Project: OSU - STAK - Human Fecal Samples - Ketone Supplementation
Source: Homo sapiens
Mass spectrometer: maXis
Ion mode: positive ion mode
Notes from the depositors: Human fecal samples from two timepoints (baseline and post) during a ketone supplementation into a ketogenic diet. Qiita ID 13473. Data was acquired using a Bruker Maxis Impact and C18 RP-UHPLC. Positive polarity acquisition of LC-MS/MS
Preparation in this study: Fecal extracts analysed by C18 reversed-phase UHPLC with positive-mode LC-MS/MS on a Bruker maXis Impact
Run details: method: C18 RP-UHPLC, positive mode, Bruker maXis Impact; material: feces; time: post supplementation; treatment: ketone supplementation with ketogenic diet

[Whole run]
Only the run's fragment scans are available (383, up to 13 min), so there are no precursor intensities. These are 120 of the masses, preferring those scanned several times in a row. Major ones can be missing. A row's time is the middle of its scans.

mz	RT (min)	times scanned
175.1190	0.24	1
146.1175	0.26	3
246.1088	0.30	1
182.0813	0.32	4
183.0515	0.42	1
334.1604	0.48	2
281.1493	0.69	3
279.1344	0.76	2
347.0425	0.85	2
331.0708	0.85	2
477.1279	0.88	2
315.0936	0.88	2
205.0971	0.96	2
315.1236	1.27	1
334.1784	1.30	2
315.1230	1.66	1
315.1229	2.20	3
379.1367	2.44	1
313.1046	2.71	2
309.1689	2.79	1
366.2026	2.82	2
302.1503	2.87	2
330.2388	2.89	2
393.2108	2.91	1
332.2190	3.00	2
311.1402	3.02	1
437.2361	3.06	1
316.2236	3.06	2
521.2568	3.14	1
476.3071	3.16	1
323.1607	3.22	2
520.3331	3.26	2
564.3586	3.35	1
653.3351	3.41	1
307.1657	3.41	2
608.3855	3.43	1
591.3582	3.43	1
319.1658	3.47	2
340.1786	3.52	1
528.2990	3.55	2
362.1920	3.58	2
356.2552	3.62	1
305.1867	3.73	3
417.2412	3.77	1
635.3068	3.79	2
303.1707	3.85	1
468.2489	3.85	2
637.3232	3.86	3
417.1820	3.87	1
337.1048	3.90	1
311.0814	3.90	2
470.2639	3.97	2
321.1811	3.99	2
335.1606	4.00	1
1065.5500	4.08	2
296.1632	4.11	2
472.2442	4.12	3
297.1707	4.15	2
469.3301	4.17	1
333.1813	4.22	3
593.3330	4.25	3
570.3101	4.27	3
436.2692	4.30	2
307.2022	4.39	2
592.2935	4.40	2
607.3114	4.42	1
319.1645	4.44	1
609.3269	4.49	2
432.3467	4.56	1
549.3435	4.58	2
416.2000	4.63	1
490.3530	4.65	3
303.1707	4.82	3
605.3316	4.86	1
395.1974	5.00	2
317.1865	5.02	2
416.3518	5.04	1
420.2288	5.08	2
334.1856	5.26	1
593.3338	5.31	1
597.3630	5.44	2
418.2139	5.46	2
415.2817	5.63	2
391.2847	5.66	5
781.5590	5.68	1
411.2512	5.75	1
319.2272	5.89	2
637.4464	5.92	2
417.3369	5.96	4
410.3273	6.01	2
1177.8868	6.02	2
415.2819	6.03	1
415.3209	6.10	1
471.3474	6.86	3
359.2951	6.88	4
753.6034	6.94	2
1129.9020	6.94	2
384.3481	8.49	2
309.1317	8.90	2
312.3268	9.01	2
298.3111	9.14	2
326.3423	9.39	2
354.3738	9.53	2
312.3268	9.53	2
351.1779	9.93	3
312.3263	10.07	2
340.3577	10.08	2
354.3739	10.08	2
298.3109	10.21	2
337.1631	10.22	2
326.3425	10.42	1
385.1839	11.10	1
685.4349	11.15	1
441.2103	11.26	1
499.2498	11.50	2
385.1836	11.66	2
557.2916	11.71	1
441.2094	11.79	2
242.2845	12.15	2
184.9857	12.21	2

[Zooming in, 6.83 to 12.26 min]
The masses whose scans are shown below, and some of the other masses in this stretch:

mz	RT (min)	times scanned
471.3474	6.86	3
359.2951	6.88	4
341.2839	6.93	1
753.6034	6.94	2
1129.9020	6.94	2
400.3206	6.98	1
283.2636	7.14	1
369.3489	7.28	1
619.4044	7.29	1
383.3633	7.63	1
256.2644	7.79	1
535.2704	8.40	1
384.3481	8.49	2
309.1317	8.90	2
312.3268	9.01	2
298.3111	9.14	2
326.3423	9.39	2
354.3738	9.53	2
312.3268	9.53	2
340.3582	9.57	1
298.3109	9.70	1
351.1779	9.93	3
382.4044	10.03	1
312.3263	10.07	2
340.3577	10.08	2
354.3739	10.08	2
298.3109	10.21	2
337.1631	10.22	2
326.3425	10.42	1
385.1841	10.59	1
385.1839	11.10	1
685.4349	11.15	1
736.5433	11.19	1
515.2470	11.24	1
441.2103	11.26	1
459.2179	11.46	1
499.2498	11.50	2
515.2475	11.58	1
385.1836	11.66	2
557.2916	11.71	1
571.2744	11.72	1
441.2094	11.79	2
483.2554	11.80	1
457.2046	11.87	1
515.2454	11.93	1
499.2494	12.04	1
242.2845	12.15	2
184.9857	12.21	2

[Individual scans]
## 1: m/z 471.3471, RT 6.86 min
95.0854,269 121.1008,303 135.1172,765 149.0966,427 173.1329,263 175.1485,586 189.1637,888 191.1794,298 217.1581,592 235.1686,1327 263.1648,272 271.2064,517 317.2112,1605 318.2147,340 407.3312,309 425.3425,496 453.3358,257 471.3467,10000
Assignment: [M+H]+ of C30H46O4, probably enoxolone, CC1(C(=O)O)CCC2(C)CCC3(C)C(=CC(=O)C4C5(C)CCC(O)C(C)(C)C5CCC43C)C2C1.
Ranked candidates for C30H46O4 [M+H]+:
- enoxolone, CC1(C(=O)O)CCC2(C)CCC3(C)C(=CC(=O)C4C5(C)CCC(O)C(C)(C)C5CCC43C)C2C1 (0.86)
- none of these (0.14)
Fragment ions:
- 95.0854: C7H11+
- 121.1008: C9H13+
- 135.1172: C10H15+
- 149.0966: C10H13O+
- 173.1329: C13H17+
- 175.1485: C13H19+
- 189.1637: C14H21+
- 191.1794: C14H23+
- 217.1581: C15H21O+
- 235.1686: C15H23O2+
- 263.1648: C16H23O3+
- 271.2064: C19H27O+
- 317.2112: C20H29O3+
- 407.3312: C29H43O+
- 425.3425: C29H45O2+
- 453.3358: C30H45O3+
- 471.3467: C30H47O4+ (precursor)

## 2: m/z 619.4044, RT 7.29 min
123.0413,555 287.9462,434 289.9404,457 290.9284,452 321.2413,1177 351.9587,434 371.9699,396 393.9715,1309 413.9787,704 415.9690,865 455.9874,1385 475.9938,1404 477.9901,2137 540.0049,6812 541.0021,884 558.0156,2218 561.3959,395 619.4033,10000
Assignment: Ion formula probably C30H60NaO11+. Some main peaks are unassigned, so the spectrum may be mixed.

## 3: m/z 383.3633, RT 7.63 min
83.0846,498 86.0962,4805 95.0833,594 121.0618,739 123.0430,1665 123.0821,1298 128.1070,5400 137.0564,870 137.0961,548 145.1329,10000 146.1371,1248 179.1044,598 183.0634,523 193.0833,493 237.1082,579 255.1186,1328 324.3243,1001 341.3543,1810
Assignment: Candidate ion formulas, none certain: C23H47N2O2+, score 0.47. Small ions: 137.0961 C9H13O+, 128.1070 C7H14NO+, 86.0962 C5H12N+. Commonly read as 86.0962 (leucine or isoleucine immonium), though other structures fit.

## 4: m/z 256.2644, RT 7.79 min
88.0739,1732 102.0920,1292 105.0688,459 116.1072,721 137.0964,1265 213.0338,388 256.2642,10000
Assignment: The ion is C16H34NO+. This scan alone may not settle the call.

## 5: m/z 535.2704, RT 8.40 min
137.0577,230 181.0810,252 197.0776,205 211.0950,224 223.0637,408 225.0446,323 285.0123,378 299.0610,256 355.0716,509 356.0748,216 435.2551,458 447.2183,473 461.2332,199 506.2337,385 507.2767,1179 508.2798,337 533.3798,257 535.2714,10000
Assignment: Unknown.

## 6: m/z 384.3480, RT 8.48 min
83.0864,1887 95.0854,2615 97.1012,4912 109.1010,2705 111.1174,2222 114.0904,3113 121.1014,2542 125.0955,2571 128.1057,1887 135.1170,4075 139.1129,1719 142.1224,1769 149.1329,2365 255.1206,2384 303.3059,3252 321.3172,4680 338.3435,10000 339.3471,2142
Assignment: Likely formula C23H45NO3 ([M+H]+, ion C23H46NO3+).

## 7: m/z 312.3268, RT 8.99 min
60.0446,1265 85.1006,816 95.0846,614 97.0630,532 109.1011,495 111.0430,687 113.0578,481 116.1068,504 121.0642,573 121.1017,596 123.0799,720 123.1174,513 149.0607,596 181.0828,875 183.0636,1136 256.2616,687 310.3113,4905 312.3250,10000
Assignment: Likely formula C20H41NO ([M+H]+, ion C20H42NO+).

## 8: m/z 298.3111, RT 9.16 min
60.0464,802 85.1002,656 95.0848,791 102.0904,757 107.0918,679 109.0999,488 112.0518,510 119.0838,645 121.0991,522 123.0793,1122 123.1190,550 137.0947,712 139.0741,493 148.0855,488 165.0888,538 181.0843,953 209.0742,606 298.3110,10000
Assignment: Likely formula C19H39NO ([M+H]+, ion C19H40NO+).

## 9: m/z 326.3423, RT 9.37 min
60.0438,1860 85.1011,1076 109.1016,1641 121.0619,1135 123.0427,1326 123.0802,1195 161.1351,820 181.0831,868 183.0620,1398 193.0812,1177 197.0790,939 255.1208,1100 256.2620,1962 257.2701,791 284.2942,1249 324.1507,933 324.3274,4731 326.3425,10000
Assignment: Ion formula probably C21H44NO+. This scan alone may not settle the call.

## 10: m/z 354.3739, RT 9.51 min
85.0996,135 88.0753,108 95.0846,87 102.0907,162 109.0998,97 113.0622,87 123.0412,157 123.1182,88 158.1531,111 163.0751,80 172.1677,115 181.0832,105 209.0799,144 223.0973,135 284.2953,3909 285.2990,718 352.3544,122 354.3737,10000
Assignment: [M+H]+ of C23H47NO; probably amylamine-C18:0, CCCCCCCCCCCCCCCCCC(=O)NCCCCC or a near isomer. This scan alone may not settle the call.
Ranked candidates for C23H47NO [M+H]+:
- amylamine-C18:0, CCCCCCCCCCCCCCCCCC(=O)NCCCCC (0.14)
- N-(3-methylbutyl)octadecanamide, CCCCCCCCCCCCCCCCCC(=O)NCCC(C)C (0.10)
- none of these (0.76)
Fragment ions:
- 102.0907: C5H12NO+
- 284.2953: C18H38NO+
- 354.3737: C23H48NO+ (precursor)

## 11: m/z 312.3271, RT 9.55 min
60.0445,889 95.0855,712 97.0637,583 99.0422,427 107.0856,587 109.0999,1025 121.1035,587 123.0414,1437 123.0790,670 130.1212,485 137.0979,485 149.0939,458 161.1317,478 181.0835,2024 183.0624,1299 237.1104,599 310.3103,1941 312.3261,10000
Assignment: Ion formula probably C20H42NO+. This scan alone may not settle the call.

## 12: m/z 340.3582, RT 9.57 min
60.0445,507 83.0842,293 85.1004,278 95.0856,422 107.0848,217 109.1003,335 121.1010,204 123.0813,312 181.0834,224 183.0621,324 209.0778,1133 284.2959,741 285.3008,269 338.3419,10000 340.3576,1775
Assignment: The ion is C22H46NO+.

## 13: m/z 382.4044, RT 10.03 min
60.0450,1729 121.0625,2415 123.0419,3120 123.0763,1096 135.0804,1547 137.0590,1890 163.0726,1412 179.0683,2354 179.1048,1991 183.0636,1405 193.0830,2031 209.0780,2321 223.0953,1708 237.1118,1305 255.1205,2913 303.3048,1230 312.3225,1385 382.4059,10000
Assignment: Small ions: 135.0804 C9H11O+, 60.0450 C2H6NO+.

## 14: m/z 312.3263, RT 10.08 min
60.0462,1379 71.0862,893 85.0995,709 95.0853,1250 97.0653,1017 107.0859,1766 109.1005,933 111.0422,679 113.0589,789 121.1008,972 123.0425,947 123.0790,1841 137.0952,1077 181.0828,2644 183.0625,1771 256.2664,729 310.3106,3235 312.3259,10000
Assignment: Ion formula probably C20H42NO+. This scan alone may not settle the call.

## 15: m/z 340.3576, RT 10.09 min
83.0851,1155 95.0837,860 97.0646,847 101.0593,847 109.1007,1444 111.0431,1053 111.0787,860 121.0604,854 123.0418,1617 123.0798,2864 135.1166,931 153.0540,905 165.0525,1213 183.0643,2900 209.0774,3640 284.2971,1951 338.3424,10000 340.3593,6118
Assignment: Small ions: 135.1166 C10H15+, 109.1007 C8H13+, 97.0646 C6H9O+, 83.0851 C6H11+.

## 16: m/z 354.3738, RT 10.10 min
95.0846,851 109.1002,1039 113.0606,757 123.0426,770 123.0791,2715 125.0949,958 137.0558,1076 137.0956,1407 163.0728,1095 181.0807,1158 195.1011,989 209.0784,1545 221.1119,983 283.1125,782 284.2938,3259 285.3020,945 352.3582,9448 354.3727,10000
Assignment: Ion formula probably C23H48NO+.

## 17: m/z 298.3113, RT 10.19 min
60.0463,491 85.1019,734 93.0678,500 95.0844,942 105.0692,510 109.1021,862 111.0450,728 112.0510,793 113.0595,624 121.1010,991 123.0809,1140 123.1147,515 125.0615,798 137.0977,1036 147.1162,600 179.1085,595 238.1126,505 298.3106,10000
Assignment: Ion formula probably C19H40NO+.

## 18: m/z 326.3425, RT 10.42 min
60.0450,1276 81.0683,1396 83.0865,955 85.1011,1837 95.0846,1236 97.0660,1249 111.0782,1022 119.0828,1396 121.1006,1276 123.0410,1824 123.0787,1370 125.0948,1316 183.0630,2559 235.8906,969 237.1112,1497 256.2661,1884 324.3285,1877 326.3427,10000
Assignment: Small ions: 121.1006 C9H13+, 95.0846 C7H11+, 85.1011 C6H13+, 60.0450 C2H6NO+.

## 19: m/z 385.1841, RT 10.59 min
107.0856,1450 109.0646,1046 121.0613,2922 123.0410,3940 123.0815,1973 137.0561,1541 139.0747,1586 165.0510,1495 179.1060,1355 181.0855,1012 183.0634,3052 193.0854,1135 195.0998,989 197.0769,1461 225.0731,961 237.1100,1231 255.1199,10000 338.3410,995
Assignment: Small ions: 109.0646 C7H9O+, 107.0856 C8H11+.

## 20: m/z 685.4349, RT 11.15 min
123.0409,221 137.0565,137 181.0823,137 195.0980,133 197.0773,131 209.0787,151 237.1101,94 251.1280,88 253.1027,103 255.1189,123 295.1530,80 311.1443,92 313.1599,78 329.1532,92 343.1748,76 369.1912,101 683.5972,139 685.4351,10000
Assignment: Ion formula probably C42H63NaO4P+. Another ion of the same compound would help confirm this.

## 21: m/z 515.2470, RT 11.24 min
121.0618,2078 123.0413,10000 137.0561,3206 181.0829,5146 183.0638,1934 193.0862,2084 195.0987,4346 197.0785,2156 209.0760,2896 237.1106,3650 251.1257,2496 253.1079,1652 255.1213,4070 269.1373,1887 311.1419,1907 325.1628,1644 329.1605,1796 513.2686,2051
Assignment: Ion formula probably C21H35N6O9+. The call may need more than this one scan.
Fragment ions:
- 181.0829: C6H9N6O+
- 183.0638: C7H9N3O3+•
- 193.0862: C11H13O3+
- 195.0987: C7H11N6O+
- 197.0785: C6H9N6O2+
- 209.0760: C6H13N2O6+
- 253.1079: C14H13N4O+
- 255.1213: C13H19O5+
- 269.1373: C14H21O5+
- 329.1605: C16H25O7+

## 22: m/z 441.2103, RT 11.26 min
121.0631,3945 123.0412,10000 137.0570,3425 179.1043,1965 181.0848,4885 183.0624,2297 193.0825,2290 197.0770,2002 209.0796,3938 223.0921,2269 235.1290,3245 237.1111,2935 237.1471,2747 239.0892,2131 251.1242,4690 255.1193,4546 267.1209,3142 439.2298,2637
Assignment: Unknown.

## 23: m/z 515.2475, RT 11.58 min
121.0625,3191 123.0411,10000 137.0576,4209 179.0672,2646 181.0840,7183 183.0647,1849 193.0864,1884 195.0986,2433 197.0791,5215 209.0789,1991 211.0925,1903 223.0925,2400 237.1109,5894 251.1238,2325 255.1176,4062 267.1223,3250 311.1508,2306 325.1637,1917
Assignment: Ion formula probably C21H35N6O9+. The call may need more than this one scan.
Fragment ions:
- 121.0625: C6H7N3+•
- 179.0672: C6H7N6O+
- 181.0840: C8H11N3O2+•
- 183.0647: C9H11O4+
- 193.0864: C11H13O3+
- 195.0986: C7H11N6O+
- 197.0791: C8H11N3O3+•
- 237.1109: C13H17O4+

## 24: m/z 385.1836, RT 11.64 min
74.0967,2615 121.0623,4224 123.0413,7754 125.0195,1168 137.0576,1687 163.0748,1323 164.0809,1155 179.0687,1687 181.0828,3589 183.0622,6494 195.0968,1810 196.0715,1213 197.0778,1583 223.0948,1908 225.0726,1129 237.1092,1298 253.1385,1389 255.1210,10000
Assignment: Ion formula probably C17H30NaO8+.
Fragment ions:
- 121.0623: C6H10NaO+
- 123.0413: C5H8NaO2+
- 137.0576: C6H10NaO2+
- 163.0748: C10H11O2+
- 181.0828: C8H14NaO3+
- 183.0622: C7H12NaO4+
- 197.0778: C8H14NaO4+
- 223.0948: C10H16NaO4+
- 225.0726: C9H14NaO5+
- 237.1092: C11H18NaO4+

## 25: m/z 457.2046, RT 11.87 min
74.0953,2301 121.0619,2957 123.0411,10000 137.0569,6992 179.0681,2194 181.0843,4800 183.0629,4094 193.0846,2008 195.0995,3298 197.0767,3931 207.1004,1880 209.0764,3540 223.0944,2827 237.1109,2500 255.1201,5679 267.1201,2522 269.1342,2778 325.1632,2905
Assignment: Likely formula C20H34O10 ([M+Na]+, ion C20H34NaO10+). This scan alone may not settle the call.
Fragment ions:
- 121.0619: C6H10NaO+
- 123.0411: C5H8NaO2+
- 137.0569: C6H10NaO2+
- 179.0681: C8H12NaO3+
- 183.0629: C7H12NaO4+
- 195.0995: C9H16NaO3+
- 207.1004: C12H15O3+
- 223.0944: C10H16NaO4+
- 237.1109: C13H17O4+
- 255.1201: C11H20NaO5+
- 267.1201: C12H20NaO5+
- 269.1342: C12H22NaO5+

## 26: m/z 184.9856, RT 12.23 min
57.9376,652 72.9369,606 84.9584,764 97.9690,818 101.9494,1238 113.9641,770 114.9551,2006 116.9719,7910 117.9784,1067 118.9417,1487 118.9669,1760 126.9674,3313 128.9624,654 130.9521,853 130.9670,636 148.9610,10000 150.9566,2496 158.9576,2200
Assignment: Likely inorganic or metal-containing ion.

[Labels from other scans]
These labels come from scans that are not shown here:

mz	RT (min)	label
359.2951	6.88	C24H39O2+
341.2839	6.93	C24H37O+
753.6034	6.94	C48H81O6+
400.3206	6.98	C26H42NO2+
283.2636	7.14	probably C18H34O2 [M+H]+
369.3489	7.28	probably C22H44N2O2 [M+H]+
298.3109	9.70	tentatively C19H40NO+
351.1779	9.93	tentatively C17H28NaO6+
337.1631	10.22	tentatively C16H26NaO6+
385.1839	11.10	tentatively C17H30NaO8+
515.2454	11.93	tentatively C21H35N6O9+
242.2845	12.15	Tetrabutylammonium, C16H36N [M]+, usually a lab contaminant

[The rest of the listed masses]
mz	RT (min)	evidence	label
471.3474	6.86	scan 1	likely enoxolone, C30H46O4 [M+H]+
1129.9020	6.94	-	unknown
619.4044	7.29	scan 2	tentatively C30H60NaO11+ (the spectrum may be mixed)
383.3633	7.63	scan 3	unknown
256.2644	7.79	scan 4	probably C16H34NO+
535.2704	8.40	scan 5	unknown
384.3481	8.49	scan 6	probably C23H45NO3 [M+H]+
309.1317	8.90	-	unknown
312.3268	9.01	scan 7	probably C20H41NO [M+H]+
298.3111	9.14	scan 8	probably C19H39NO [M+H]+
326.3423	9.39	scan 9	tentatively C21H44NO+
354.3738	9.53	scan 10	likely amylamine-C18:0 or an isomer, C23H47NO [M+H]+
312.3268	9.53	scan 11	tentatively C20H42NO+
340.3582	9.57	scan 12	probably C22H46NO+
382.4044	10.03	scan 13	unknown
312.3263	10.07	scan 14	tentatively C20H42NO+
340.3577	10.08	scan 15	unknown
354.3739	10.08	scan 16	tentatively C23H48NO+
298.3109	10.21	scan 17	tentatively C19H40NO+
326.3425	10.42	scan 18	unknown
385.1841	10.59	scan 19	unknown
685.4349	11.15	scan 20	tentatively C42H63NaO4P+
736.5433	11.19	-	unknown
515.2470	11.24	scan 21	tentatively C21H35N6O9+
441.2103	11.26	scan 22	unknown
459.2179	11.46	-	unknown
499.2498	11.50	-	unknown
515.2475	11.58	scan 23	tentatively C21H35N6O9+
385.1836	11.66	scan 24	tentatively C17H30NaO8+
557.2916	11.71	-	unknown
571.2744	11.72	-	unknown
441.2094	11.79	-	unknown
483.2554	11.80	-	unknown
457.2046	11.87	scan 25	probably C20H34O10 [M+Na]+
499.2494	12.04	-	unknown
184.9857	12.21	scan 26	probably an inorganic or metal-containing ion